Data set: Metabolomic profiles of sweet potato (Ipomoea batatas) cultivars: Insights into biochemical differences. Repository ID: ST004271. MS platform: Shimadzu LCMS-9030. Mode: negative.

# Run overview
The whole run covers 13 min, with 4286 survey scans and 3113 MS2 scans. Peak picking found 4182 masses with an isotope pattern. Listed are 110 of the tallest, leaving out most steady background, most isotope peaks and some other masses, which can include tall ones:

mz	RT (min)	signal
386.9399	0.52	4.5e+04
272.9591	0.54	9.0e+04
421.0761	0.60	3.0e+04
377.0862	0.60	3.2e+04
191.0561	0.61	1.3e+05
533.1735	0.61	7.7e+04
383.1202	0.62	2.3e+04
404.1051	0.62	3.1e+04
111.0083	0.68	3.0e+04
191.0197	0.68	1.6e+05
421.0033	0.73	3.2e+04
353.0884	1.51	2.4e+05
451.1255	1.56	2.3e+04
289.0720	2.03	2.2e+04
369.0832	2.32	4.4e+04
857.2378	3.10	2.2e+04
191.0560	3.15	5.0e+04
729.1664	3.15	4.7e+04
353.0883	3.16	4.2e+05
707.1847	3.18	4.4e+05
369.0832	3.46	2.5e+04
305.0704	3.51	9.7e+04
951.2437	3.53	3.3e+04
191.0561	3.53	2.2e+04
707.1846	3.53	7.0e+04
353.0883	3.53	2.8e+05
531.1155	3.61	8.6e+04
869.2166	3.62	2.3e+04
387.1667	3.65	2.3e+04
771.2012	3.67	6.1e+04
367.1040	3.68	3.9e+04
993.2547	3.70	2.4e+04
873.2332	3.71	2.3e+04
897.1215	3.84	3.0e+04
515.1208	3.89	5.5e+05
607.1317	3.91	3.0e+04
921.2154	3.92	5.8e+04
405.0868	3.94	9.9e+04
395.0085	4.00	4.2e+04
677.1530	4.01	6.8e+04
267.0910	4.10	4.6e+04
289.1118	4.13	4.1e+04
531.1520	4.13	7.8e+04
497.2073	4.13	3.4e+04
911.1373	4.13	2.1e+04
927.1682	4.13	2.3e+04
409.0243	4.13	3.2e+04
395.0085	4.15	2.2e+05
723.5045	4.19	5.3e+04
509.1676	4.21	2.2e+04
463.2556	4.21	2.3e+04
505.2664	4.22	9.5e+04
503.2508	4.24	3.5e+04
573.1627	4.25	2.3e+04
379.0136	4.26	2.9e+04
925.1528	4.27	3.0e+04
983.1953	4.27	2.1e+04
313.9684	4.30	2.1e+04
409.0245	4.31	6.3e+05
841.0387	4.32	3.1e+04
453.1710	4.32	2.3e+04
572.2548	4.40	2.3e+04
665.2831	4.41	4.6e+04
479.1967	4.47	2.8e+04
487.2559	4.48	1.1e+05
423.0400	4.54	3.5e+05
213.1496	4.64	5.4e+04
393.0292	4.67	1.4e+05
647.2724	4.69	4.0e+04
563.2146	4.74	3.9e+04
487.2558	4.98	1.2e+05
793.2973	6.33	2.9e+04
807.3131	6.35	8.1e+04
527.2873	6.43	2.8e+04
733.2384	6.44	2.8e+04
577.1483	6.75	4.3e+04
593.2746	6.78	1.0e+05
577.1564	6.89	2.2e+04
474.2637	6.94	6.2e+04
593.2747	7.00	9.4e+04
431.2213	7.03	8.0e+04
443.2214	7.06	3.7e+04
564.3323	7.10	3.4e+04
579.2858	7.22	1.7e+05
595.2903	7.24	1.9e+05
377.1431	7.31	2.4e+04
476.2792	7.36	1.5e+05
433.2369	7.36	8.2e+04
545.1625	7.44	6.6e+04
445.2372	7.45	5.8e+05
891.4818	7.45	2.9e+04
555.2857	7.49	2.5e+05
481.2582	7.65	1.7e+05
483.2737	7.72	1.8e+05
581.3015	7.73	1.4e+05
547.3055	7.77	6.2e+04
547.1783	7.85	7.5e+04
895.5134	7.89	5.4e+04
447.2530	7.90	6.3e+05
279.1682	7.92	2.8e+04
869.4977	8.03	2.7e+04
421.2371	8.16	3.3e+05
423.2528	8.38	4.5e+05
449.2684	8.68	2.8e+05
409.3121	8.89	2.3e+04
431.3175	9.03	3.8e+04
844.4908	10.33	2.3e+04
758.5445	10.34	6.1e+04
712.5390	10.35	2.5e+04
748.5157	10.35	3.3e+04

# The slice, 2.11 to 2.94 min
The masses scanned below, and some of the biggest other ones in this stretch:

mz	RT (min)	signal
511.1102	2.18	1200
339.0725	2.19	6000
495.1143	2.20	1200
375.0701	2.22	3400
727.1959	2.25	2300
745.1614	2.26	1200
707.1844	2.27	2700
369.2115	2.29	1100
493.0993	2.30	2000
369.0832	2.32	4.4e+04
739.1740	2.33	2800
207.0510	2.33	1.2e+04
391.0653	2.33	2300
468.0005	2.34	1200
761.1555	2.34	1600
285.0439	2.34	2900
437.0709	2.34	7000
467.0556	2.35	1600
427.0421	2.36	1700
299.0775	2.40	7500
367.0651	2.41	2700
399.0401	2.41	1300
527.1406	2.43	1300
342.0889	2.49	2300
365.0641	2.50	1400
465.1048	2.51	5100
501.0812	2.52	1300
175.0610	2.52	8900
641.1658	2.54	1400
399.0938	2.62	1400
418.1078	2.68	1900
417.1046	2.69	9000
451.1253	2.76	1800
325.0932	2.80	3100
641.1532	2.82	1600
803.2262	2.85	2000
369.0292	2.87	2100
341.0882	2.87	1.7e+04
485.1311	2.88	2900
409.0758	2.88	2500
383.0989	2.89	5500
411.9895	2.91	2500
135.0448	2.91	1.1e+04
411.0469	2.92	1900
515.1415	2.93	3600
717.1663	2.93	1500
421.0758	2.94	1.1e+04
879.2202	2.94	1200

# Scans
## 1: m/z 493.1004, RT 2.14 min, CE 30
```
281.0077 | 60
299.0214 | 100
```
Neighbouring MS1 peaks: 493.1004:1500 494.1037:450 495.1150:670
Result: Ion formula C22H21O13-; adduct and structure open. A better scan would help confirm this.

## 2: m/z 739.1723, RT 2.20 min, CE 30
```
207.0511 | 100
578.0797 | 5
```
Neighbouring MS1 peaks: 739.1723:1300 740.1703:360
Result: Tentative composition C32H35O20-. Another ion of the same compound would help confirm this. Estimated probability 0.52.
Fragment ions: 207.0511: C7H11O7-

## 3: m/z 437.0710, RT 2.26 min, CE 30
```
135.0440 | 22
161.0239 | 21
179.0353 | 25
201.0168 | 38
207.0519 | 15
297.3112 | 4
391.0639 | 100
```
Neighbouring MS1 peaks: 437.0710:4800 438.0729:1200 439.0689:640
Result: Ion formula C17H18NaO12-; adduct and structure open. Another ion of the same compound would help confirm this. Estimated probability 0.98.
Fragment ions: 135.0440: C8H7O2-; 161.0239: C9H5O3-; 179.0353: C9H7O4-; 201.0168: C9H6NaO4-; 207.0519: C7H11O7-; 391.0639: C16H16NaO10- (CH2O2 lost)

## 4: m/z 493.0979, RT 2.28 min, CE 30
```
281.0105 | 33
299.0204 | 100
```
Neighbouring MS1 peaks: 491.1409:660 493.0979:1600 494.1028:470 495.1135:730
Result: Ion formula C22H21O13-; adduct and structure open. Estimated probability 0.92.

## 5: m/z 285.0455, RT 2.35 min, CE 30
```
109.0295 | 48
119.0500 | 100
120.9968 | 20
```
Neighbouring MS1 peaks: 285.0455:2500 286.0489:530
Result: Tentative composition C8H13O11-. May be an in-source fragment.

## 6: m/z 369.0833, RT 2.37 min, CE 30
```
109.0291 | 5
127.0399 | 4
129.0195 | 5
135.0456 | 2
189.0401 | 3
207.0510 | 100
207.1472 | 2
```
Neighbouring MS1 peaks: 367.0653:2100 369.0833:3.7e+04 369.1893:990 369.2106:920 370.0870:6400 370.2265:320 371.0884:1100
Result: Ion C16H17O10-, likely [M-H]- of C16H18O10; structure open. Estimated probability 0.99.
Structure candidates for C16H18O10 [M-H]-, most likely first: O=C(C=Cc1ccc(O)c(O)c1)OC1CC(O)(C(=O)O)C(O)C(O)C1O 0.13; O=C(C=Cc1ccc(O)c(O)c1)OC1C(O)C(O)CC(O)(C(=O)O)C1O (in silico) 0.06; something else 0.81
Fragment ions: 109.0291: C6H5O2-; 129.0195: C5H5O4-; 207.0510: C7H11O7-

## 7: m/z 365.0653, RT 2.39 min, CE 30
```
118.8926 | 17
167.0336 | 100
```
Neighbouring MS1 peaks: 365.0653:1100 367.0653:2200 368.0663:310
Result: Ion formula C14H18ClO9-; adduct and structure open. Another ion of the same compound would help confirm this.

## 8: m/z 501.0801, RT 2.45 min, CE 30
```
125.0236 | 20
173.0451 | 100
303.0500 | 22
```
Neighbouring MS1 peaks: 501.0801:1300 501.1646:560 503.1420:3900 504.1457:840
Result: Tentative composition C21H22ClO12-. Another ion of the same compound would help confirm this. Estimated probability 0.62.
Fragment ions: 125.0236: C6H5O3-; 173.0451: C7H9O5-

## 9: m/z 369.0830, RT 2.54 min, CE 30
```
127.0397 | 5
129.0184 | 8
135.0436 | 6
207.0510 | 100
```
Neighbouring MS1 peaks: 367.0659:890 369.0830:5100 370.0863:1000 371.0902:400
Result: Ion C16H17O10-, likely [M-H]- of C16H18O10; structure open. Estimated probability 1.00.
Structure candidates for C16H18O10 [M-H]-, most likely first: O=C(C=Cc1ccc(O)c(O)c1)OC1CC(O)(C(=O)O)C(O)C(O)C1O 0.13; O=C(C=Cc1ccc(O)c(O)c1)OC1C(O)C(O)CC(O)(C(=O)O)C1O (in silico) 0.06; something else 0.81
Fragment ions: 127.0397: C6H7O3-; 129.0184: C5H5O4-; 207.0510: C7H11O7-

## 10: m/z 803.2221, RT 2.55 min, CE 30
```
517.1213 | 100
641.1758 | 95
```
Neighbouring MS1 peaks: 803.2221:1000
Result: Tentative composition C34H43O22-. A better scan would help confirm this. Estimated probability 0.80.
Fragment ions: 517.1213: C21H25O15-

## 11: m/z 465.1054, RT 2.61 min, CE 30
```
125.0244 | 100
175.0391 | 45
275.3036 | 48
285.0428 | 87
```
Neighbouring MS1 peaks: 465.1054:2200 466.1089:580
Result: Ion formula C21H21O12-; adduct and structure open. Estimated probability 0.94.
Structure candidates for C21H22O12 [M-H]-, most likely first: O=C1c2c(OC3OC(CO)C(O)C(O)C3O)cc(O)cc2OC1(O)Cc1ccc(O)c(O)c1 0.35; Taxifolin 7-glucoside, O=C1c2c(O)cc(OC3OC(CO)C(O)C(O)C3O)cc2OC(c2ccc(O)c(O)c2)C1O 0.04; something else 0.61
Fragment ions: 125.0244: C6H5O3-; 175.0391: C10H7O3-

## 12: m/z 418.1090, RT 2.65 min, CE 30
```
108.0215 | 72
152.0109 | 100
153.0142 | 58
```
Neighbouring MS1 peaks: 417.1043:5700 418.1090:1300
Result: Ion C17H21O12-, likely [M-H]- of C17H22O12; structure open. The selected precursor is its M+1 isotope peak. Estimated probability 0.75.

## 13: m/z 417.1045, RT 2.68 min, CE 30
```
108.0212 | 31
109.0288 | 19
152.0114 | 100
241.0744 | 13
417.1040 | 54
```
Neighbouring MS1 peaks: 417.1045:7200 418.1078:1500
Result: [M-H]- of C17H22O12; a weak lead is O=C(O)c1cc(OC2OCC(O)C(O)C2OC2OCC(O)(CO)C2O)ccc1O or something close to it. Estimated probability 0.52.
Structure candidates for C17H22O12 [M-H]-, most likely first: O=C(O)c1cc(OC2OCC(O)C(O)C2OC2OCC(O)(CO)C2O)ccc1O 0.30; something else 0.70
Fragment ions: 108.0212: C6H4O2-•; 109.0288: C6H5O2-; 152.0114: C7H4O4-•; 417.1040: C17H21O12- precursor

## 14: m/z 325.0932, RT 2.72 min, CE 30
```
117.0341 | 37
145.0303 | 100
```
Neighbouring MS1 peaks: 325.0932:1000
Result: Tentative composition C15H17O8-. A better scan would help confirm this.

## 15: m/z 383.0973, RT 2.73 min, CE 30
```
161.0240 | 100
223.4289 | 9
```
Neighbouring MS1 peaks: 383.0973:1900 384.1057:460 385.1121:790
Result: Ion C17H19O10-, likely [M-H]- of C17H20O10; structure open. A better scan would help confirm this. Estimated probability 0.78.
Fragment ions: 161.0240: C9H5O3-

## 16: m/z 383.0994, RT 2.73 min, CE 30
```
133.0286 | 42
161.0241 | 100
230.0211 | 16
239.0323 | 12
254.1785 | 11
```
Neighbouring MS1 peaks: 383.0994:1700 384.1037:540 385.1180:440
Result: Tentative composition C17H19O10-. Estimated probability 0.59.
Fragment ions: 133.0286: C8H5O2-; 161.0241: C9H5O3-

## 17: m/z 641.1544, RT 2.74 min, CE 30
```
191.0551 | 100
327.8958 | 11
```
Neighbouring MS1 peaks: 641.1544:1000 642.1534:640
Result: Tentative composition C31H29O15-. A better scan would help confirm this. Estimated probability 0.75.
Fragment ions: 191.0551: C7H11O6-

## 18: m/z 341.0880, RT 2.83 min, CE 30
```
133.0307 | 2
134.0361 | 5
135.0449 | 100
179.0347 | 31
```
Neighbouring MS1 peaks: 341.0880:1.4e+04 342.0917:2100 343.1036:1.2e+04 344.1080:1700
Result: Ion C15H17O9-, likely [M-H]- of C15H18O9; structure open. Estimated probability 0.99.
Structure candidates for C15H18O9 [M-H]-, most likely first: Glucocaffeic acid, O=C(O)C=Cc1ccc(OC2OC(CO)C(O)C(O)C2O)c(O)c1 0.10; Caffeic acid hexoside, O=C(C=Cc1ccc(O)c(O)c1)OC1OC(CO)C(O)C(O)C1O 0.10; Caffeic acid 3-glucoside, O=C(O)C=Cc1ccc(O)c(OC2OC(CO)C(O)C(O)C2O)c1 0.06; something else 0.74
Fragment ions: 135.0449: C8H7O2-; 179.0347: C9H7O4-

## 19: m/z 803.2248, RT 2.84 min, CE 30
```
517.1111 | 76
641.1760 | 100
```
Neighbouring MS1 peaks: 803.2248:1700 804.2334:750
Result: Tentative composition C34H43O22-. A better scan would help confirm this.

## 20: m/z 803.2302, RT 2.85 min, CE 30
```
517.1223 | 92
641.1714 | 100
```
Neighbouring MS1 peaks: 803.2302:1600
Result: Tentative composition C34H43O22-. A better scan would help confirm this. Estimated probability 0.77.
Fragment ions: 517.1223: C14H29O20-; 641.1714: C28H33O17-

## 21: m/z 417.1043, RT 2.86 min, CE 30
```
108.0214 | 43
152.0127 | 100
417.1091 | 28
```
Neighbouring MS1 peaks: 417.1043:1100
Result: Tentative composition C17H21O12-. A better scan would help confirm this.

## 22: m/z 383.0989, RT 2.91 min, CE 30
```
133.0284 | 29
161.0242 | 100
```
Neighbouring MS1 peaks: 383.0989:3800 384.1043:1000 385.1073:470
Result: Ion C17H19O10-, likely [M-H]- of C17H20O10; structure open. Estimated probability 0.77.
Fragment ions: 133.0284: C8H5O2-; 161.0242: C9H5O3-

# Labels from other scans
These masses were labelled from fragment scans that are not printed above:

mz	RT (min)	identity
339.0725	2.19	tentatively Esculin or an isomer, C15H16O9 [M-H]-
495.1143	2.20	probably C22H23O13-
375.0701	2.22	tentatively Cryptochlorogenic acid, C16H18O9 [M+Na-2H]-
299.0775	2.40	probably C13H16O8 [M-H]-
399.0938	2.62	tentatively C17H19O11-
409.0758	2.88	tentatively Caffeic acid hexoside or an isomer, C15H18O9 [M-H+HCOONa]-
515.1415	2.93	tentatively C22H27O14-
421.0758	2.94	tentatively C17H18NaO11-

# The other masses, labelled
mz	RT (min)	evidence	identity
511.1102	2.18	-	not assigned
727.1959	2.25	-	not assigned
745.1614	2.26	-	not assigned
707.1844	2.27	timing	probably [2M-H]- of the molecule that gives 375.0701 (tentatively Cryptochlorogenic acid)
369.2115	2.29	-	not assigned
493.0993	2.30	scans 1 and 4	probably C22H21O13-
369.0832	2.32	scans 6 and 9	probably C16H18O10 [M-H]-
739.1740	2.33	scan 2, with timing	probably [2M-H]- of the molecule that gives 369.0832 (C16H18O10)
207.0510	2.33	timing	probably an in-source fragment of the molecule that gives 369.0832 (C16H18O10)
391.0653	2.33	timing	probably [M+Na-2H]- of the molecule that gives 369.0832 (C16H18O10)
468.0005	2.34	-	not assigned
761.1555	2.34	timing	probably [2M+Na-2H]- of the molecule that gives 369.0832 (C16H18O10)
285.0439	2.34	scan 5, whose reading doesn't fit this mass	not assigned
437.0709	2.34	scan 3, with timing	probably [M-H+HCOONa]- of the molecule that gives 369.0832 (C16H18O10)
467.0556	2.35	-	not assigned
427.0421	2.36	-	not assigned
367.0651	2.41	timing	probably [M-H+HCOONa]- of the molecule that gives 299.0775 (C13H16O8)
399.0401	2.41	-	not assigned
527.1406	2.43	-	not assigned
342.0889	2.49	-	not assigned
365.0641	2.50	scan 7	probably C14H18ClO9-
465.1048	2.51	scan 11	C21H21O12-
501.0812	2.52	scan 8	tentatively C21H22ClO12-
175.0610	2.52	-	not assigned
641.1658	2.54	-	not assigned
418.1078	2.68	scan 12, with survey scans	probably an isotope peak of 417.1046
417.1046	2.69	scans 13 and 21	tentatively O=C(O)c1cc(OC2OCC(O)C(O)C2OC2OCC(O)(CO)C2O)ccc1O or an isomer, C17H22O12 [M-H]-
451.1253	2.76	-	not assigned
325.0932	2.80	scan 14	tentatively C15H17O8-
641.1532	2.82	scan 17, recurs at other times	tentatively C31H29O15- (perhaps background, or a peak's tail)
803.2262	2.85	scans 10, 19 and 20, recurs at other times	tentatively C34H43O22- (perhaps background, or a peak's tail)
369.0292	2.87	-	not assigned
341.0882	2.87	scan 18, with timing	probably [M-H]- of the molecule that gives 409.0758 (tentatively Caffeic acid hexoside or an isomer)
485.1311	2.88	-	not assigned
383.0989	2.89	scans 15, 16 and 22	probably C17H20O10 [M-H]-
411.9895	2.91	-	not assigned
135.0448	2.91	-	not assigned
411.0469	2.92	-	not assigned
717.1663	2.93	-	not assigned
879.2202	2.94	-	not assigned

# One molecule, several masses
- At 2.22 min, 2 masses probably come from one molecule, tentatively Cryptochlorogenic acid (C16H18O9): 375.0701 [M+Na-2H]- and 707.1844 [2M-H]-.
- At 2.32 min, 6 masses probably come from one molecule, C16H18O10: 369.0832 [M-H]-, 391.0653 [M+Na-2H]-, 437.0709 [M-H+HCOONa]-, 739.1740 [2M-H]-, 761.1555 [2M+Na-2H]- and 207.0510 fragment.
- At 2.40 min, 2 masses probably come from one molecule, C13H16O8: 299.0775 [M-H]- and 367.0651 [M-H+HCOONa]-.
- At 2.88 min, 2 masses probably come from one molecule, tentatively Caffeic acid hexoside or an isomer (C15H18O9): 409.0758 [M-H+HCOONa]- and 341.0882 [M-H]-.